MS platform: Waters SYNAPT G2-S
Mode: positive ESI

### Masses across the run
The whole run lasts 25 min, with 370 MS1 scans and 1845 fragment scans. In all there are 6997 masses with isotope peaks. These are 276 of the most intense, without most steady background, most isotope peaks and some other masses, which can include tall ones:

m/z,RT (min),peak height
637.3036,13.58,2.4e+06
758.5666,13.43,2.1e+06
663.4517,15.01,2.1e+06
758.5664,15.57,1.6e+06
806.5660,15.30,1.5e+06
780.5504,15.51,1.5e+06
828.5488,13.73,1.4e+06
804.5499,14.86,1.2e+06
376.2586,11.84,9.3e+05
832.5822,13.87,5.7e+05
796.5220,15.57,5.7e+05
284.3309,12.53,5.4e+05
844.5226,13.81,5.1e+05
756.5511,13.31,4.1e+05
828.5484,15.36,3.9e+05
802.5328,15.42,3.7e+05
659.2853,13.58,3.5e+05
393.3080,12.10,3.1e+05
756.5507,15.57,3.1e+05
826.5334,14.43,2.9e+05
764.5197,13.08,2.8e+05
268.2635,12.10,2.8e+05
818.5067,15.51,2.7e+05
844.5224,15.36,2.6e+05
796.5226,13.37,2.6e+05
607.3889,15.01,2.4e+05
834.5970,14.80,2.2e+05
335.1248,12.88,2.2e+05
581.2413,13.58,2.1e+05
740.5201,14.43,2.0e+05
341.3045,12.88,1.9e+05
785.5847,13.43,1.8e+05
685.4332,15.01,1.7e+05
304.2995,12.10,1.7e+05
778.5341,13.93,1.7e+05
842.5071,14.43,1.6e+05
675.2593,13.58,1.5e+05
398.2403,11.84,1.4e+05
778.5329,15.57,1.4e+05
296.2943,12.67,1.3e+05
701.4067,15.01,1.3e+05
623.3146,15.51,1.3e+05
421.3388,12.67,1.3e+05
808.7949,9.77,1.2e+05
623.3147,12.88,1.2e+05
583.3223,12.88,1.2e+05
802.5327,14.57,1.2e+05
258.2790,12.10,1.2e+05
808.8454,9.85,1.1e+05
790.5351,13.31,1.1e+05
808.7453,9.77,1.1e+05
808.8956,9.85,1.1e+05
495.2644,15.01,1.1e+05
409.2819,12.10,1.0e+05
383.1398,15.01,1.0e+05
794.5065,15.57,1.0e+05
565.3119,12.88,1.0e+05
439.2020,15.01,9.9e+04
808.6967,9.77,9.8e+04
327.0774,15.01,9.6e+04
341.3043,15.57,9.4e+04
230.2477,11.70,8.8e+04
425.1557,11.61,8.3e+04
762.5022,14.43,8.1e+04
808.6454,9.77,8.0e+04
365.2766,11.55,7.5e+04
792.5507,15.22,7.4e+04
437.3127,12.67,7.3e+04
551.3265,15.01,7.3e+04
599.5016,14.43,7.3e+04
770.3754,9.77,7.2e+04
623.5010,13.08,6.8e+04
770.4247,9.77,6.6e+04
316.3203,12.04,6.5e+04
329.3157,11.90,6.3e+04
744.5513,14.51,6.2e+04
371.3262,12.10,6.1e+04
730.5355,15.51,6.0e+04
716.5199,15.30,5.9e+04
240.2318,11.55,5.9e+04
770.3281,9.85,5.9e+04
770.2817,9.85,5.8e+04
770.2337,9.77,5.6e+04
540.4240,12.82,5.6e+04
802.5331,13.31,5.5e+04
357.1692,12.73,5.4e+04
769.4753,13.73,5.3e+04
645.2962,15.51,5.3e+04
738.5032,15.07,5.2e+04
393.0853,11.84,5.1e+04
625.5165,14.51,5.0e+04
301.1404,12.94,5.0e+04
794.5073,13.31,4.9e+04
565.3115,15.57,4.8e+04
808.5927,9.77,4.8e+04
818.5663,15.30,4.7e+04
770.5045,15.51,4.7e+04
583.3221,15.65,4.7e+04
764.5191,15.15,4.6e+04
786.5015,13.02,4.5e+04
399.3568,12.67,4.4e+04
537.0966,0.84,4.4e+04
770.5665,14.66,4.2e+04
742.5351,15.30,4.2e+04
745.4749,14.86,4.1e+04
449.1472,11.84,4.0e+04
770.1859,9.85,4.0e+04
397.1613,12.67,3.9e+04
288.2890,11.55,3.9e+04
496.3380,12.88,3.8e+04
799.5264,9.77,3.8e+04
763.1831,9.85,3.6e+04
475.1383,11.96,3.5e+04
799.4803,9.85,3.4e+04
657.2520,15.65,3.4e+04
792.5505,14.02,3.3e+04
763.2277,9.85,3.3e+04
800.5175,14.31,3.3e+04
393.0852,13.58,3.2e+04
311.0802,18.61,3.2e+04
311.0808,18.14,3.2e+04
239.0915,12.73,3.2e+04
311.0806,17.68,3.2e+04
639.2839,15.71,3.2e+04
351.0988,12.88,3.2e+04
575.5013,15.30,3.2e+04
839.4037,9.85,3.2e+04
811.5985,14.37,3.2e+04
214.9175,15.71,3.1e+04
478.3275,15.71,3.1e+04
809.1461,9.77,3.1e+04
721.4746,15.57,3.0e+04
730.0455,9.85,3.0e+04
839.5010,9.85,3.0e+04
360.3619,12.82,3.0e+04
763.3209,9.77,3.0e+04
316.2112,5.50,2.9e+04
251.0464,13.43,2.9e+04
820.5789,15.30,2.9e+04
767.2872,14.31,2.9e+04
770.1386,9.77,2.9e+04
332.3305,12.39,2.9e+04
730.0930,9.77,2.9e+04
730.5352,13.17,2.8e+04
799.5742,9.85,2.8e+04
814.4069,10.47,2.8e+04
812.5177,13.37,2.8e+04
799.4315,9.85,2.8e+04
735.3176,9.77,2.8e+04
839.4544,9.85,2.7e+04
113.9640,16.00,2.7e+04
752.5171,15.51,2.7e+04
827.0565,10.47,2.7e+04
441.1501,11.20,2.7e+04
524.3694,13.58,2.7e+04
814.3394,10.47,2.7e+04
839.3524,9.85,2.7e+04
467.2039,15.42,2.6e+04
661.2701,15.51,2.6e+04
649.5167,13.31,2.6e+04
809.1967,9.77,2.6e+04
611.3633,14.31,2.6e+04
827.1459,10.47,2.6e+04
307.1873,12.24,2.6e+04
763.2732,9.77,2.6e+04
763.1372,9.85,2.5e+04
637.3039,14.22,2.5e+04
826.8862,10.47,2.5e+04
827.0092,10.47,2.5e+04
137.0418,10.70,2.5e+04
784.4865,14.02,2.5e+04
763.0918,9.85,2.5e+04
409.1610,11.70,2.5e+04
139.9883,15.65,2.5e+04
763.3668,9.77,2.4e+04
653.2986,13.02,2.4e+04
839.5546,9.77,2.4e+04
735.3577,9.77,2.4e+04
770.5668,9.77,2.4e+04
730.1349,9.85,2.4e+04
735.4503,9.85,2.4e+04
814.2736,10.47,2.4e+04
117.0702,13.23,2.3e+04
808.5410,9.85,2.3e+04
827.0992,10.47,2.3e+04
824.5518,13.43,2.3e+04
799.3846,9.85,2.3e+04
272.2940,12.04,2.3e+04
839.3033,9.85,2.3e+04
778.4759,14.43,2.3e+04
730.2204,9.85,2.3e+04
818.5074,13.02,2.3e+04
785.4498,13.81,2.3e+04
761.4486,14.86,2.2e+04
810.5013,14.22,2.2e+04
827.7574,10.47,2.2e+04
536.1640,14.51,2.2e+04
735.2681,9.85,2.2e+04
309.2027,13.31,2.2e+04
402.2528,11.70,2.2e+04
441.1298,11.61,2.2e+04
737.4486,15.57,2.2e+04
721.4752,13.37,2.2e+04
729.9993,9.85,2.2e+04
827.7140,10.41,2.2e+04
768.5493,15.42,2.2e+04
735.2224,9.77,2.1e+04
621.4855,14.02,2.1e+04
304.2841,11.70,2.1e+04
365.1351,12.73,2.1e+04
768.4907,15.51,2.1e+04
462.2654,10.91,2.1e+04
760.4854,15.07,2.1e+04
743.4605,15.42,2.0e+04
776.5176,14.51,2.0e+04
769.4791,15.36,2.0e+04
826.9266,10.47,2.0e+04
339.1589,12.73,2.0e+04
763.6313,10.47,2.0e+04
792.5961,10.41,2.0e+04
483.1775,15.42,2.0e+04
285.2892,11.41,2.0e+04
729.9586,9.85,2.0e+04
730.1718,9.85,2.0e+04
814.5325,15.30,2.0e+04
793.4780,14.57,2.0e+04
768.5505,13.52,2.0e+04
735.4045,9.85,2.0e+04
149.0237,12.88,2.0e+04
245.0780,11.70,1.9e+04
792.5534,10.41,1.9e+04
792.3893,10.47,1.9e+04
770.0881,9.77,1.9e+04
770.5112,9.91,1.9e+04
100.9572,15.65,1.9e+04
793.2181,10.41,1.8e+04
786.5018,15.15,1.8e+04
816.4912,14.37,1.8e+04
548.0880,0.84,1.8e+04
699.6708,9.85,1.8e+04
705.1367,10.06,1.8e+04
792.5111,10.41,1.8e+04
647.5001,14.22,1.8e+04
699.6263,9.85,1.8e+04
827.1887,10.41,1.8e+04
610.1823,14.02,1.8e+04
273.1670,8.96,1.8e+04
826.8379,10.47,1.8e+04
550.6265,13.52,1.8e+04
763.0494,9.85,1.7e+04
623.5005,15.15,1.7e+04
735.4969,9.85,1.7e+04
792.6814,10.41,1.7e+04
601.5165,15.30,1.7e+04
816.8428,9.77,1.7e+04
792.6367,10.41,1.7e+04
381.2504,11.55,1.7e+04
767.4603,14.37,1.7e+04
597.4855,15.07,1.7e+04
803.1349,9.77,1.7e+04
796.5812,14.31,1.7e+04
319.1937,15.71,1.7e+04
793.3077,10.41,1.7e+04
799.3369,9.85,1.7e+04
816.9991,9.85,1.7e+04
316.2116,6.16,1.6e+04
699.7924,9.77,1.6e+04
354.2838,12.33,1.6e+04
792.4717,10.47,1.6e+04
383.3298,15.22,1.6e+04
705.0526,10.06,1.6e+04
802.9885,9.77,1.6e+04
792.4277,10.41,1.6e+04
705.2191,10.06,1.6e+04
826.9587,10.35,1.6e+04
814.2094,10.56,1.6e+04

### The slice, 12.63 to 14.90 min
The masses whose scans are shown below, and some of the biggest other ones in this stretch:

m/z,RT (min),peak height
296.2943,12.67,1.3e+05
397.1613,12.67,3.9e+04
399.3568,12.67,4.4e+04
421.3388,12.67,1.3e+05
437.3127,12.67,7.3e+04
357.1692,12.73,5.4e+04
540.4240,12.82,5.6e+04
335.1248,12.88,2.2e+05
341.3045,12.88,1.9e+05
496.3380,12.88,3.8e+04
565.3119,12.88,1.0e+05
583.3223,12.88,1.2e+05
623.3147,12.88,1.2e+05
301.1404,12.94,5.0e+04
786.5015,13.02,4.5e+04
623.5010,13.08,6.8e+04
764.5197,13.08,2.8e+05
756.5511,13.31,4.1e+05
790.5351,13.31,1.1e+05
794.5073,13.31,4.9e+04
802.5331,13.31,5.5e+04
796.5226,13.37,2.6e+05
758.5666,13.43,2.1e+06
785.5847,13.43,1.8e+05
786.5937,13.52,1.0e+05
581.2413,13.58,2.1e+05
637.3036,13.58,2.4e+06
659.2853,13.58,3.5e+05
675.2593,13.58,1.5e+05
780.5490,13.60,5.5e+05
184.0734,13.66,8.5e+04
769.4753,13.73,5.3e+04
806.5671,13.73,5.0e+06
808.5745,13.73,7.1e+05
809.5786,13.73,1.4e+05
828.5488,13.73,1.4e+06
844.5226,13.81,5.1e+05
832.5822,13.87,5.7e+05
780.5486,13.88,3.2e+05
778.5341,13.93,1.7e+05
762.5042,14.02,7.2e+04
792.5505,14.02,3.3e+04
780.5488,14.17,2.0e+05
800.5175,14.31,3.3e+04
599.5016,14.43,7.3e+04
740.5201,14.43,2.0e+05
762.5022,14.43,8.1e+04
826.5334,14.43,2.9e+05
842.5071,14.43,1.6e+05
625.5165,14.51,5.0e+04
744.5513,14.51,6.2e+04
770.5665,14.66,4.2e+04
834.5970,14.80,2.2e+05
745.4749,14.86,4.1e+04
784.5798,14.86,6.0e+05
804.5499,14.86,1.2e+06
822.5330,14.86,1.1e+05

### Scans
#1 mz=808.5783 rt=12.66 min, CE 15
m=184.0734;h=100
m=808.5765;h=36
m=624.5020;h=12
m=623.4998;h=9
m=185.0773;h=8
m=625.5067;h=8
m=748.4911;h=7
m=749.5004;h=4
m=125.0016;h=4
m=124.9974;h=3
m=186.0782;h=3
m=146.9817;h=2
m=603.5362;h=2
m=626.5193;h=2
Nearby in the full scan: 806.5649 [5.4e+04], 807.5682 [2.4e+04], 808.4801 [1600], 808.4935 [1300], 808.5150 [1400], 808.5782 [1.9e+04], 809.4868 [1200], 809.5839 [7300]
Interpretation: Tentatively the lipid PC 38:5 (C46H82NO8P, [M+H]+).
Annotated peaks:
808.5765 = C46H83NO8P+ precursor
624.5020 = C40H66NO4+
623.4998 = C34H72O7P+
184.0734 = C5H15NO4P+

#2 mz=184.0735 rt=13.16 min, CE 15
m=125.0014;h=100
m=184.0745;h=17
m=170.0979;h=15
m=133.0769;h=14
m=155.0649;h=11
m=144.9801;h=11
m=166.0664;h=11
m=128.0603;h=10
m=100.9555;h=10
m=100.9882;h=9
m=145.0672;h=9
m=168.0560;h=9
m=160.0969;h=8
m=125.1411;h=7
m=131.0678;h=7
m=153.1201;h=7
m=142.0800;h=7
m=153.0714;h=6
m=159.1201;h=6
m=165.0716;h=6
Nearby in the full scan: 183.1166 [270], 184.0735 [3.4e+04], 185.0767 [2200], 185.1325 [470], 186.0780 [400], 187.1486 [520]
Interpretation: Composition C5H15NO4P+; not identified further. This scan alone may not settle the call. Much of the strong signal is not assigned to this ion.

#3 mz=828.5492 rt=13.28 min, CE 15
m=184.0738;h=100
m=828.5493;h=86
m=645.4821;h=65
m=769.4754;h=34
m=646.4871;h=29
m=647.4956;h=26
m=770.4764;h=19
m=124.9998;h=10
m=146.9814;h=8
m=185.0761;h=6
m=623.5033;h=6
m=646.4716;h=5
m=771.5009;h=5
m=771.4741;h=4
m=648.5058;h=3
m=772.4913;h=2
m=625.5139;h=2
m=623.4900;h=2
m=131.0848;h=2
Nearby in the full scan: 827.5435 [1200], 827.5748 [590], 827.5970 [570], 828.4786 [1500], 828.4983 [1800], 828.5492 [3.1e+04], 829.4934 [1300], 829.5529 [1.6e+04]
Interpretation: Tentative composition C46H80NNaO8P+.
Annotated peaks:
828.5493 = C46H80NNaO8P+ precursor
770.4764 = C42H70NNaO8P+ loss of C4H10
769.4754 = C43H71NaO8P+ loss of C3H9N
146.9814 = C2H5NaO4P+

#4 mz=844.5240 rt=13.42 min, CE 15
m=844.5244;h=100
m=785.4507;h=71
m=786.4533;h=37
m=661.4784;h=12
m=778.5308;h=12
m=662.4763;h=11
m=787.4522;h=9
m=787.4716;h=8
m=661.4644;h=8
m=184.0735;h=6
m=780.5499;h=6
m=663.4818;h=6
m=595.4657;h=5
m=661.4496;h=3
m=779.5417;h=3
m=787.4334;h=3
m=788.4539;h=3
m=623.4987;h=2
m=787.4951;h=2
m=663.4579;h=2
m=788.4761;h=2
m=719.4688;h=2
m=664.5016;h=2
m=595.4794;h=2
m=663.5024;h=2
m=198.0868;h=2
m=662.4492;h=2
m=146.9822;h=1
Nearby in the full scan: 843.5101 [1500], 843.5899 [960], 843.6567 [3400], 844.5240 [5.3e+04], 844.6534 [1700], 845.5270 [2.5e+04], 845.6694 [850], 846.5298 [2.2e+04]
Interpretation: Comes out with scan 3, and the two masses fit one molecule, C46H80NO8P, as [M+Na]+ there and [M+K]+ here. Tentatively the lipid PC 38:6 (C46H80NO8P, [M+K]+). This ion alone may not settle the call.
Annotated peaks:
844.5244 = C46H80KNO8P+ precursor
787.4522 = C42H71KNO8P+•
785.4507 = C43H71KO8P+ loss of C3H9N
661.4644 = C44H64KNO+•

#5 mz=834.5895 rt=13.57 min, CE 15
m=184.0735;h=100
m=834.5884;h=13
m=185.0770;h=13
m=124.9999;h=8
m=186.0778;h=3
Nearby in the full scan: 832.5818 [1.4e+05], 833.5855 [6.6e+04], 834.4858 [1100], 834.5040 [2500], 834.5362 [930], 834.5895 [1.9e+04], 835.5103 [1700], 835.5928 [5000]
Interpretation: Lipid PC 40:7 (C48H82NO8P, [M+H]+); chains and positions are not fixed. The selected precursor is its M+2 isotope peak.

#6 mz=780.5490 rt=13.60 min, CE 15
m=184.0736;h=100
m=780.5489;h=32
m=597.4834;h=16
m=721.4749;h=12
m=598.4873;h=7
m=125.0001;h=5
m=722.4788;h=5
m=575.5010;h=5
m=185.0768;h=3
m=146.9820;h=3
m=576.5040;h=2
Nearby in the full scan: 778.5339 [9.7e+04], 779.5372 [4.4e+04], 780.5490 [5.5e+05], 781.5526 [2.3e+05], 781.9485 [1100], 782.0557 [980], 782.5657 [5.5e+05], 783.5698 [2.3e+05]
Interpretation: Tentative composition C42H80NNaO8P+.
Annotated peaks:
780.5489 = C42H80NNaO8P+ precursor
575.5010 = C35H68NaO4+

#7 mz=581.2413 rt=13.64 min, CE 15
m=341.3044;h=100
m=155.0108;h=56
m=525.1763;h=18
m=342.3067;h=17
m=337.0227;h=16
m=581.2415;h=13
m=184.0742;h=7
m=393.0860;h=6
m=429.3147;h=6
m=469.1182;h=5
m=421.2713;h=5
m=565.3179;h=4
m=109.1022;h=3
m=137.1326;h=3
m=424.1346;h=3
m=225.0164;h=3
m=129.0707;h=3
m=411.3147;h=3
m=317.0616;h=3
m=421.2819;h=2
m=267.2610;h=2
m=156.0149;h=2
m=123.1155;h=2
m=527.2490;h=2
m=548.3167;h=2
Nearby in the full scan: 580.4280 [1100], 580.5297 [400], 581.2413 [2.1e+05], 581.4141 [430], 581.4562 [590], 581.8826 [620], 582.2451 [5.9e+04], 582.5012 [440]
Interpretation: Tentative formulas, best first: C23H42N4O9PS+, score 0.19.

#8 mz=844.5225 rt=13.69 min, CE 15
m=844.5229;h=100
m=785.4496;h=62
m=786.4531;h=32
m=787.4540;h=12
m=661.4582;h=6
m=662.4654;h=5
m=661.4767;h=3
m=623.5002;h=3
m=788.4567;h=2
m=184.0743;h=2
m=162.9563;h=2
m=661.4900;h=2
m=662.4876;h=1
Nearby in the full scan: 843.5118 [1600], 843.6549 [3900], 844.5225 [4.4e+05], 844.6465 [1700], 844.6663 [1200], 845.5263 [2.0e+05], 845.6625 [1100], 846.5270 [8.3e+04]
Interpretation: This mass peaks at the same time as that of scan 3, and together they fit one molecule, C46H80NO8P, as [M+Na]+ there and [M+K]+ here. Probably PC 38:6, C46H80NO8P, as [M+K]+. This ion alone may not settle the call.
Annotated peaks:
844.5229 = C46H80KNO8P+ precursor
785.4496 = C43H71KO8P+ loss of C3H9N

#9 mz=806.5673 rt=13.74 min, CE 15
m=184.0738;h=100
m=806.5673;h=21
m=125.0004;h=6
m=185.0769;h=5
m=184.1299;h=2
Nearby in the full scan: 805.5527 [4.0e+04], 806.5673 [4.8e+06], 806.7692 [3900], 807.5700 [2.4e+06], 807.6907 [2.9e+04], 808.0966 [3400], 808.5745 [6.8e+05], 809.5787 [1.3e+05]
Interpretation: Elutes with scan 8, and together they fit one molecule, C46H80NO8P, as [M+K]+ there and [M+H]+ here. Going by this scan only: Tentative composition C44H82NNaO8P+. This ion alone may not settle the call.

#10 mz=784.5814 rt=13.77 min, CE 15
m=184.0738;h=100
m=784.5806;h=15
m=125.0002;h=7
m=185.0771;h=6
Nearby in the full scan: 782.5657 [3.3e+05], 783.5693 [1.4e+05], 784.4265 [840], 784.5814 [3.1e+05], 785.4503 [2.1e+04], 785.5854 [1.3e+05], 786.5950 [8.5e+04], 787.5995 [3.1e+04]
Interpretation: C44H83NO8P+; most likely C44H82NO8P as [M+H]+. No structure assigned. Likely class: Glycerophospholipids.
Annotated peaks:
784.5806 = C44H83NO8P+ precursor
184.0738 = C5H15NO4P+
125.0002 = C2H6O4P+

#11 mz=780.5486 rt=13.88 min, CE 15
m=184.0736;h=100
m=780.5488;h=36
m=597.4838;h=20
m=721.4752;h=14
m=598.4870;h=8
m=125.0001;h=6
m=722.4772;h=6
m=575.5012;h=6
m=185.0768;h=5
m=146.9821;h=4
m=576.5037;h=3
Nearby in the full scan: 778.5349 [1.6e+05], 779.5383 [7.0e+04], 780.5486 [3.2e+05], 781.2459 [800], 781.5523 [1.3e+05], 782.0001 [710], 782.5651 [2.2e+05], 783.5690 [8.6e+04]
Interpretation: Tentative composition C42H80NNaO8P+.
Annotated peaks:
780.5488 = C42H80NNaO8P+ precursor
575.5012 = C35H68NaO4+
146.9821 = C2H5NaO4P+

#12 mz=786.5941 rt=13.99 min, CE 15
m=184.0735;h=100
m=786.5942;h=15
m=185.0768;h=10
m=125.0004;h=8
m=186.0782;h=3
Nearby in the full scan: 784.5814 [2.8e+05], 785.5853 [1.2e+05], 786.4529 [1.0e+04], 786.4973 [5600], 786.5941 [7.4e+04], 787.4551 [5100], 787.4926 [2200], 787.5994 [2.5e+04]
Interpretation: Probably PC 36:3, C44H82NO8P, as [M+H]+. The selected precursor is its M+2 isotope peak.

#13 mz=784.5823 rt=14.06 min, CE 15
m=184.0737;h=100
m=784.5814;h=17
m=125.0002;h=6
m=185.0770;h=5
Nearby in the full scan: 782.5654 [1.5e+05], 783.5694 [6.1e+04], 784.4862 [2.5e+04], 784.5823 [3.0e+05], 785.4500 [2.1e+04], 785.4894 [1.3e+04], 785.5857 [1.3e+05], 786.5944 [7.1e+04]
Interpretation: C44H83NO8P+; most likely C44H82NO8P as [M+H]+. No structure assigned.
Annotated peaks:
784.5814 = C44H83NO8P+ precursor
184.0737 = C5H15NO4P+
125.0002 = C2H6O4P+

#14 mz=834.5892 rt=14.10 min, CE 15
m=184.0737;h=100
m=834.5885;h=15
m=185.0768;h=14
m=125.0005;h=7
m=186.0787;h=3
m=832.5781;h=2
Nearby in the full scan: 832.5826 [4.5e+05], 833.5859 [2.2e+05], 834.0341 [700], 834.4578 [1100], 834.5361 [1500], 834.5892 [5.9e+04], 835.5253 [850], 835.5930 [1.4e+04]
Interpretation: Probably PC 40:7, C48H82NO8P, as [M+H]+. The selected precursor is its M+2 isotope peak.

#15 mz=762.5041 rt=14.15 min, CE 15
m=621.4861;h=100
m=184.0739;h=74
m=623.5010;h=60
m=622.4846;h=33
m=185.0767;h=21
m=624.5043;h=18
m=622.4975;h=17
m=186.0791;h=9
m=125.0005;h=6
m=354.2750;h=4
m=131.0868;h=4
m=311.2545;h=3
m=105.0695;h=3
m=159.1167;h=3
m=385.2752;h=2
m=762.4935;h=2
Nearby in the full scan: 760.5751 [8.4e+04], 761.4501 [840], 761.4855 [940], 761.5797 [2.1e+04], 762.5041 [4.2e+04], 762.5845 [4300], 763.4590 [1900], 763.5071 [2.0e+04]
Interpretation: Composition C43H73NO8P+; not identified further.

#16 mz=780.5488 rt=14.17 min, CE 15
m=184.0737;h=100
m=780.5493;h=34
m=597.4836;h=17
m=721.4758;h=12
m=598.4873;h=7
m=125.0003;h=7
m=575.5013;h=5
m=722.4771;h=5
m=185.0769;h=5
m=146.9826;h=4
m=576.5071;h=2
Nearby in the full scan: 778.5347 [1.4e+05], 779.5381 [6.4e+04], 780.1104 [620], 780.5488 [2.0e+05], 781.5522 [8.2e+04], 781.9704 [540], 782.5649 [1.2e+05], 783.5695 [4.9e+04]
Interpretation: Tentative composition C42H80NNaO8P+.
Annotated peaks:
780.5493 = C42H80NNaO8P+ precursor
721.4758 = C39H71NaO8P+ loss of C3H9N
575.5013 = C35H68NaO4+

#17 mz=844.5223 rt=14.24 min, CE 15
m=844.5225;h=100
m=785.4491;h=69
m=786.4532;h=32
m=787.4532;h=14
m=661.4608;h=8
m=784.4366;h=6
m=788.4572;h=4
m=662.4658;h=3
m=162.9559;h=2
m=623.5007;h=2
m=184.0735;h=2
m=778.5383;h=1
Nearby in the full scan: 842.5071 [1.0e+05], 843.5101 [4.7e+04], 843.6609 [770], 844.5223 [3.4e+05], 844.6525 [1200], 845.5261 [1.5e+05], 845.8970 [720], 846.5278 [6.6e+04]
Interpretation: This mass peaks at the same time as that of scan 3, and the two masses fit one molecule, C46H80NO8P, as [M+Na]+ there and [M+K]+ here. Probably PC 38:6, C46H80NO8P, as [M+K]+. This ion alone may not settle the call.
Annotated peaks:
844.5225 = C46H80KNO8P+ precursor
785.4491 = C43H71KO8P+ loss of C3H9N

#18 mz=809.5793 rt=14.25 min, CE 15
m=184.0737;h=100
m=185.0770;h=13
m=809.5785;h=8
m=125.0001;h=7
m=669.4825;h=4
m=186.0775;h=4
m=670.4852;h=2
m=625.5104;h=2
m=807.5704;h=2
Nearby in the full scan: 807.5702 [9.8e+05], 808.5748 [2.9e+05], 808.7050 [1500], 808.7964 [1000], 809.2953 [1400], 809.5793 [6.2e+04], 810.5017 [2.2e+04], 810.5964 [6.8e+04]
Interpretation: Tentative composition C45H82N2O8P+. This ion alone may not settle the call.
Annotated peaks:
809.5785 = C45H82N2O8P+ precursor
184.0737 = C5H15NO4P+
125.0001 = C2H6O4P+

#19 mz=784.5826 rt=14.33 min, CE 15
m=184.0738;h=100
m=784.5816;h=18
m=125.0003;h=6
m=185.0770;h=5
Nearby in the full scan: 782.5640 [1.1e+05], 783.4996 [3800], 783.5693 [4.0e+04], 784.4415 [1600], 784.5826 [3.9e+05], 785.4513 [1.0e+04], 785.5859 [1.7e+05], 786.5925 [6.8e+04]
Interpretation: C44H83NO8P+; most likely C44H82NO8P as [M+H]+. No structure assigned. Likely class: Glycerophospholipids.
Annotated peaks:
784.5816 = C44H83NO8P+ precursor
184.0738 = C5H15NO4P+
125.0003 = C2H6O4P+

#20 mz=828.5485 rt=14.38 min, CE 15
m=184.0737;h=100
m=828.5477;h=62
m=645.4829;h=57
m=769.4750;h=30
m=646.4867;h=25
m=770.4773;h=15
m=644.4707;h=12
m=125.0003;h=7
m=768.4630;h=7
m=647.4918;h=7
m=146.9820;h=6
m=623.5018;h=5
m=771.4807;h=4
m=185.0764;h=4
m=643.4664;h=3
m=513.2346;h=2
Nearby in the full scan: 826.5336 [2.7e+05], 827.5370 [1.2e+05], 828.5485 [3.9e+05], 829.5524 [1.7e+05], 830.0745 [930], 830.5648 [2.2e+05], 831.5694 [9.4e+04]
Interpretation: This mass peaks at the same time as that of scan 8, and the two masses fit one molecule, C46H80NO8P, as [M+K]+ there and [M+Na]+ here. That would make the ion C46H80NNaO8P+.
Annotated peaks:
828.5477 = C46H80NNaO8P+ precursor
146.9820 = C2H5NaO4P+

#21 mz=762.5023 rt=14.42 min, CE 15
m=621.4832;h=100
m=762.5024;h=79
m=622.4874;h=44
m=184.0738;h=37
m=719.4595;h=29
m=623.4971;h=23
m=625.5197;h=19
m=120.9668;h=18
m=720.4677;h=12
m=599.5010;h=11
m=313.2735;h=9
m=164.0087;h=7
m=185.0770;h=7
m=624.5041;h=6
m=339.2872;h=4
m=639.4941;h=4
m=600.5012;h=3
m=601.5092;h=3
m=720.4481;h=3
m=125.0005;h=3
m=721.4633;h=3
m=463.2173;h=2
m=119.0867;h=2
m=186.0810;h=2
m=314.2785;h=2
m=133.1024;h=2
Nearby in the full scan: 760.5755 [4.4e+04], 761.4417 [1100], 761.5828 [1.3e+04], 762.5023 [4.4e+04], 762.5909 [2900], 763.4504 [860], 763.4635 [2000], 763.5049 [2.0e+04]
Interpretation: Tentative composition C41H74NNaO8P+.
Annotated peaks:
762.5024 = C41H74NNaO8P+ precursor
720.4677 = C39H70NaO8P+•
621.4832 = C39H66NaO4+
599.5010 = C37H68NaO4+
339.2872 = C19H40NaO3+
313.2735 = C19H37O3+
164.0087 = C2H8NNaO4P+

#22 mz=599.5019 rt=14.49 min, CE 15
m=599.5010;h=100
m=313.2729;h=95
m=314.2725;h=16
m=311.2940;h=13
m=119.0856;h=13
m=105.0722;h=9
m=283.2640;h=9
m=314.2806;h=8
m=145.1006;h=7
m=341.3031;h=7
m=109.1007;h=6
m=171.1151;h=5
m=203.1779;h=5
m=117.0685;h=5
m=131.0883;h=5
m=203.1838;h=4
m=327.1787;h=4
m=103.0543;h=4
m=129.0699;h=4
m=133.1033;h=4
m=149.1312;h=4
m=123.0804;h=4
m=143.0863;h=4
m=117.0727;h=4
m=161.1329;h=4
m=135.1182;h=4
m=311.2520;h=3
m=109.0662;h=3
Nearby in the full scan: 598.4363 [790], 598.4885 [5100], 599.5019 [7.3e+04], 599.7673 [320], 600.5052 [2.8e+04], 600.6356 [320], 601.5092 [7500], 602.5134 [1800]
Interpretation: Elutes with scan 21, which has this ion among its fragments, so it may be a piece formed before the scan. Going by this scan only: No annotation.

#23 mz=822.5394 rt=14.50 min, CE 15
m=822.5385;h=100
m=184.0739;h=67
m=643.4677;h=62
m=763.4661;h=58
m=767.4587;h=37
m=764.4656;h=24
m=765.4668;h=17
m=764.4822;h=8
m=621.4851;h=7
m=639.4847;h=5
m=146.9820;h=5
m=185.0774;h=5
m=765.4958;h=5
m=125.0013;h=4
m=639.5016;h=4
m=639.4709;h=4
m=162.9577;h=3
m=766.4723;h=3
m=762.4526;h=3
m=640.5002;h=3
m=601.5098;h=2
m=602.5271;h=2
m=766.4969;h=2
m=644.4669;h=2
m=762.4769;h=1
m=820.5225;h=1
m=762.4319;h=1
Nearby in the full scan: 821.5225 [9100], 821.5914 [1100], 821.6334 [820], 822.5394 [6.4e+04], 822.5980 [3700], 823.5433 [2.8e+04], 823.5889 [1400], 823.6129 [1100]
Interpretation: This mass peaks at the same time as that of scan 10, and the two masses fit one molecule, C44H82NO8P, as [M+H]+ there and [M+K]+ here. Probably PC 36:3, C44H82NO8P, as [M+K]+. This ion alone may not settle the call.
Annotated peaks:
822.5385 = C44H82KNO8P+ precursor
764.4656 = C40H72KNO8P+ loss of C4H10
763.4661 = C41H73KO8P+ loss of C3H9N

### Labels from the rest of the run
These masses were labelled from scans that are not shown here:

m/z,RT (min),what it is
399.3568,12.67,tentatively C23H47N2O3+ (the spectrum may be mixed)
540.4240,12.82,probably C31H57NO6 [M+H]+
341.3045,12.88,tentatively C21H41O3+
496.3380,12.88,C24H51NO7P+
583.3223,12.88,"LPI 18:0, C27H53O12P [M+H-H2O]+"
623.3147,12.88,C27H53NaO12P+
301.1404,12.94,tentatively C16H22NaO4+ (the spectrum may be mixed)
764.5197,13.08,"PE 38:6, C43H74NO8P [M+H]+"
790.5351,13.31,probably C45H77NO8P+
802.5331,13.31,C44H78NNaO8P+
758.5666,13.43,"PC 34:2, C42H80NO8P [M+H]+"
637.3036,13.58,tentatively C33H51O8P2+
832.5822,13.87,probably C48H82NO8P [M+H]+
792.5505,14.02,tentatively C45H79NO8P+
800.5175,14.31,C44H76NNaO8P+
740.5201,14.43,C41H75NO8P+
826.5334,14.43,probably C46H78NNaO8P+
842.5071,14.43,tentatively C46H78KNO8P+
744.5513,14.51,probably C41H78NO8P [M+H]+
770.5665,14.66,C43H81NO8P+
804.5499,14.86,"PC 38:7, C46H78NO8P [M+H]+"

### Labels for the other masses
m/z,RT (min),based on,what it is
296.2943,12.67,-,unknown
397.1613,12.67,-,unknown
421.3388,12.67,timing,probably [M+Na]+ of the molecule that gives 399.3568 (tentatively C23H46N2O3)
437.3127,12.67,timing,probably [M+K]+ of the molecule that gives 399.3568 (tentatively C23H46N2O3)
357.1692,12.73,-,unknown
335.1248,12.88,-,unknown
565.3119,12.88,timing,probably [M+H-2H2O]+ of the molecule that gives 583.3223 (LPI 18:0)
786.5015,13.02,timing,probably [M+Na]+ of the molecule that gives 764.5197 (PE 38:6)
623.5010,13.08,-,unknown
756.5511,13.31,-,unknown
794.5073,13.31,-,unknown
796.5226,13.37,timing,probably [M+K]+ of the molecule that gives 758.5666 (PC 34:2)
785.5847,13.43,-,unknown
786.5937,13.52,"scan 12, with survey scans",probably an isotope peak of 785.5847
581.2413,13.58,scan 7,unknown
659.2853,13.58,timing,probably [M+Na]+ of the molecule that gives 637.3036 (tentatively C33H50O8P2)
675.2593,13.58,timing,probably [M+K]+ of the molecule that gives 637.3036 (tentatively C33H50O8P2)
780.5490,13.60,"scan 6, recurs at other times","tentatively C42H80NNaO8P+ (perhaps background, or a peak's tail)"
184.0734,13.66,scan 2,probably C5H15NO4P+ (the spectrum may be mixed)
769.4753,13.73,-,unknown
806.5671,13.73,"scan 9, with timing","tentatively C44H82NNaO8P+, though it may just be [M+H]+ of the molecule that gives 844.5226 (likely PC 38:6)"
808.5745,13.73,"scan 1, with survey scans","probably an isotope peak of 806.5671, and not the ion that its scan alone suggests"
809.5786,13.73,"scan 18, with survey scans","probably an isotope peak of 806.5671, and not the ion that its scan alone suggests"
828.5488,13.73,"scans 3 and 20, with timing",probably [M+Na]+ of the molecule that gives 844.5226 (likely PC 38:6)
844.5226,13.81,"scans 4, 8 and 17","likely PC 38:6, C46H80NO8P [M+K]+"
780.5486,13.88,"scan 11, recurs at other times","tentatively C42H80NNaO8P+ (perhaps background, or a peak's tail)"
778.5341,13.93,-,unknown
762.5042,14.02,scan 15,probably C43H73NO8P+
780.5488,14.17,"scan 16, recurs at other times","tentatively C42H80NNaO8P+ (perhaps background, or a peak's tail)"
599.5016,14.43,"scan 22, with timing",probably an in-source fragment of the molecule that gives 762.5022 (tentatively C41H74NNaO8P+)
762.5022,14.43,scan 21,tentatively C41H74NNaO8P+
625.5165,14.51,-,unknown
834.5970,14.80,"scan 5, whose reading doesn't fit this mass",unknown
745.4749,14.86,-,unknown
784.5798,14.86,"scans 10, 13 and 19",probably C44H82NO8P [M+H]+
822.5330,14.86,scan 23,"likely PC 36:3, C44H82NO8P [M+K]+"

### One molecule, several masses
- At 12.67 min, 3 masses probably come from one molecule, C23H46N2O3: 399.3568 [M+H]+, 421.3388 [M+Na]+ and 437.3127 [M+K]+.
- At 12.88 min, 2 masses probably come from one molecule, LPI 18:0 (C27H53O12P): 583.3223 [M+H-H2O]+ and 565.3119 [M+H-2H2O]+.
- At 13.08 min, 2 masses probably come from one molecule, PE 38:6 (C43H74NO8P): 764.5197 [M+H]+ and 786.5015 [M+Na]+.
- At 13.43 min, 2 masses probably come from one molecule, PC 34:2 (C42H80NO8P): 758.5666 [M+H]+ and 796.5226 [M+K]+.
- At 13.58 min, 3 masses probably come from one molecule, C33H50O8P2: 637.3036 [M+H]+, 659.2853 [M+Na]+ and 675.2593 [M+K]+.
- At 13.81 min, 2 masses probably come from one molecule, likely PC 38:6 (C46H80NO8P): 844.5226 [M+K]+ and 828.5488 [M+Na]+.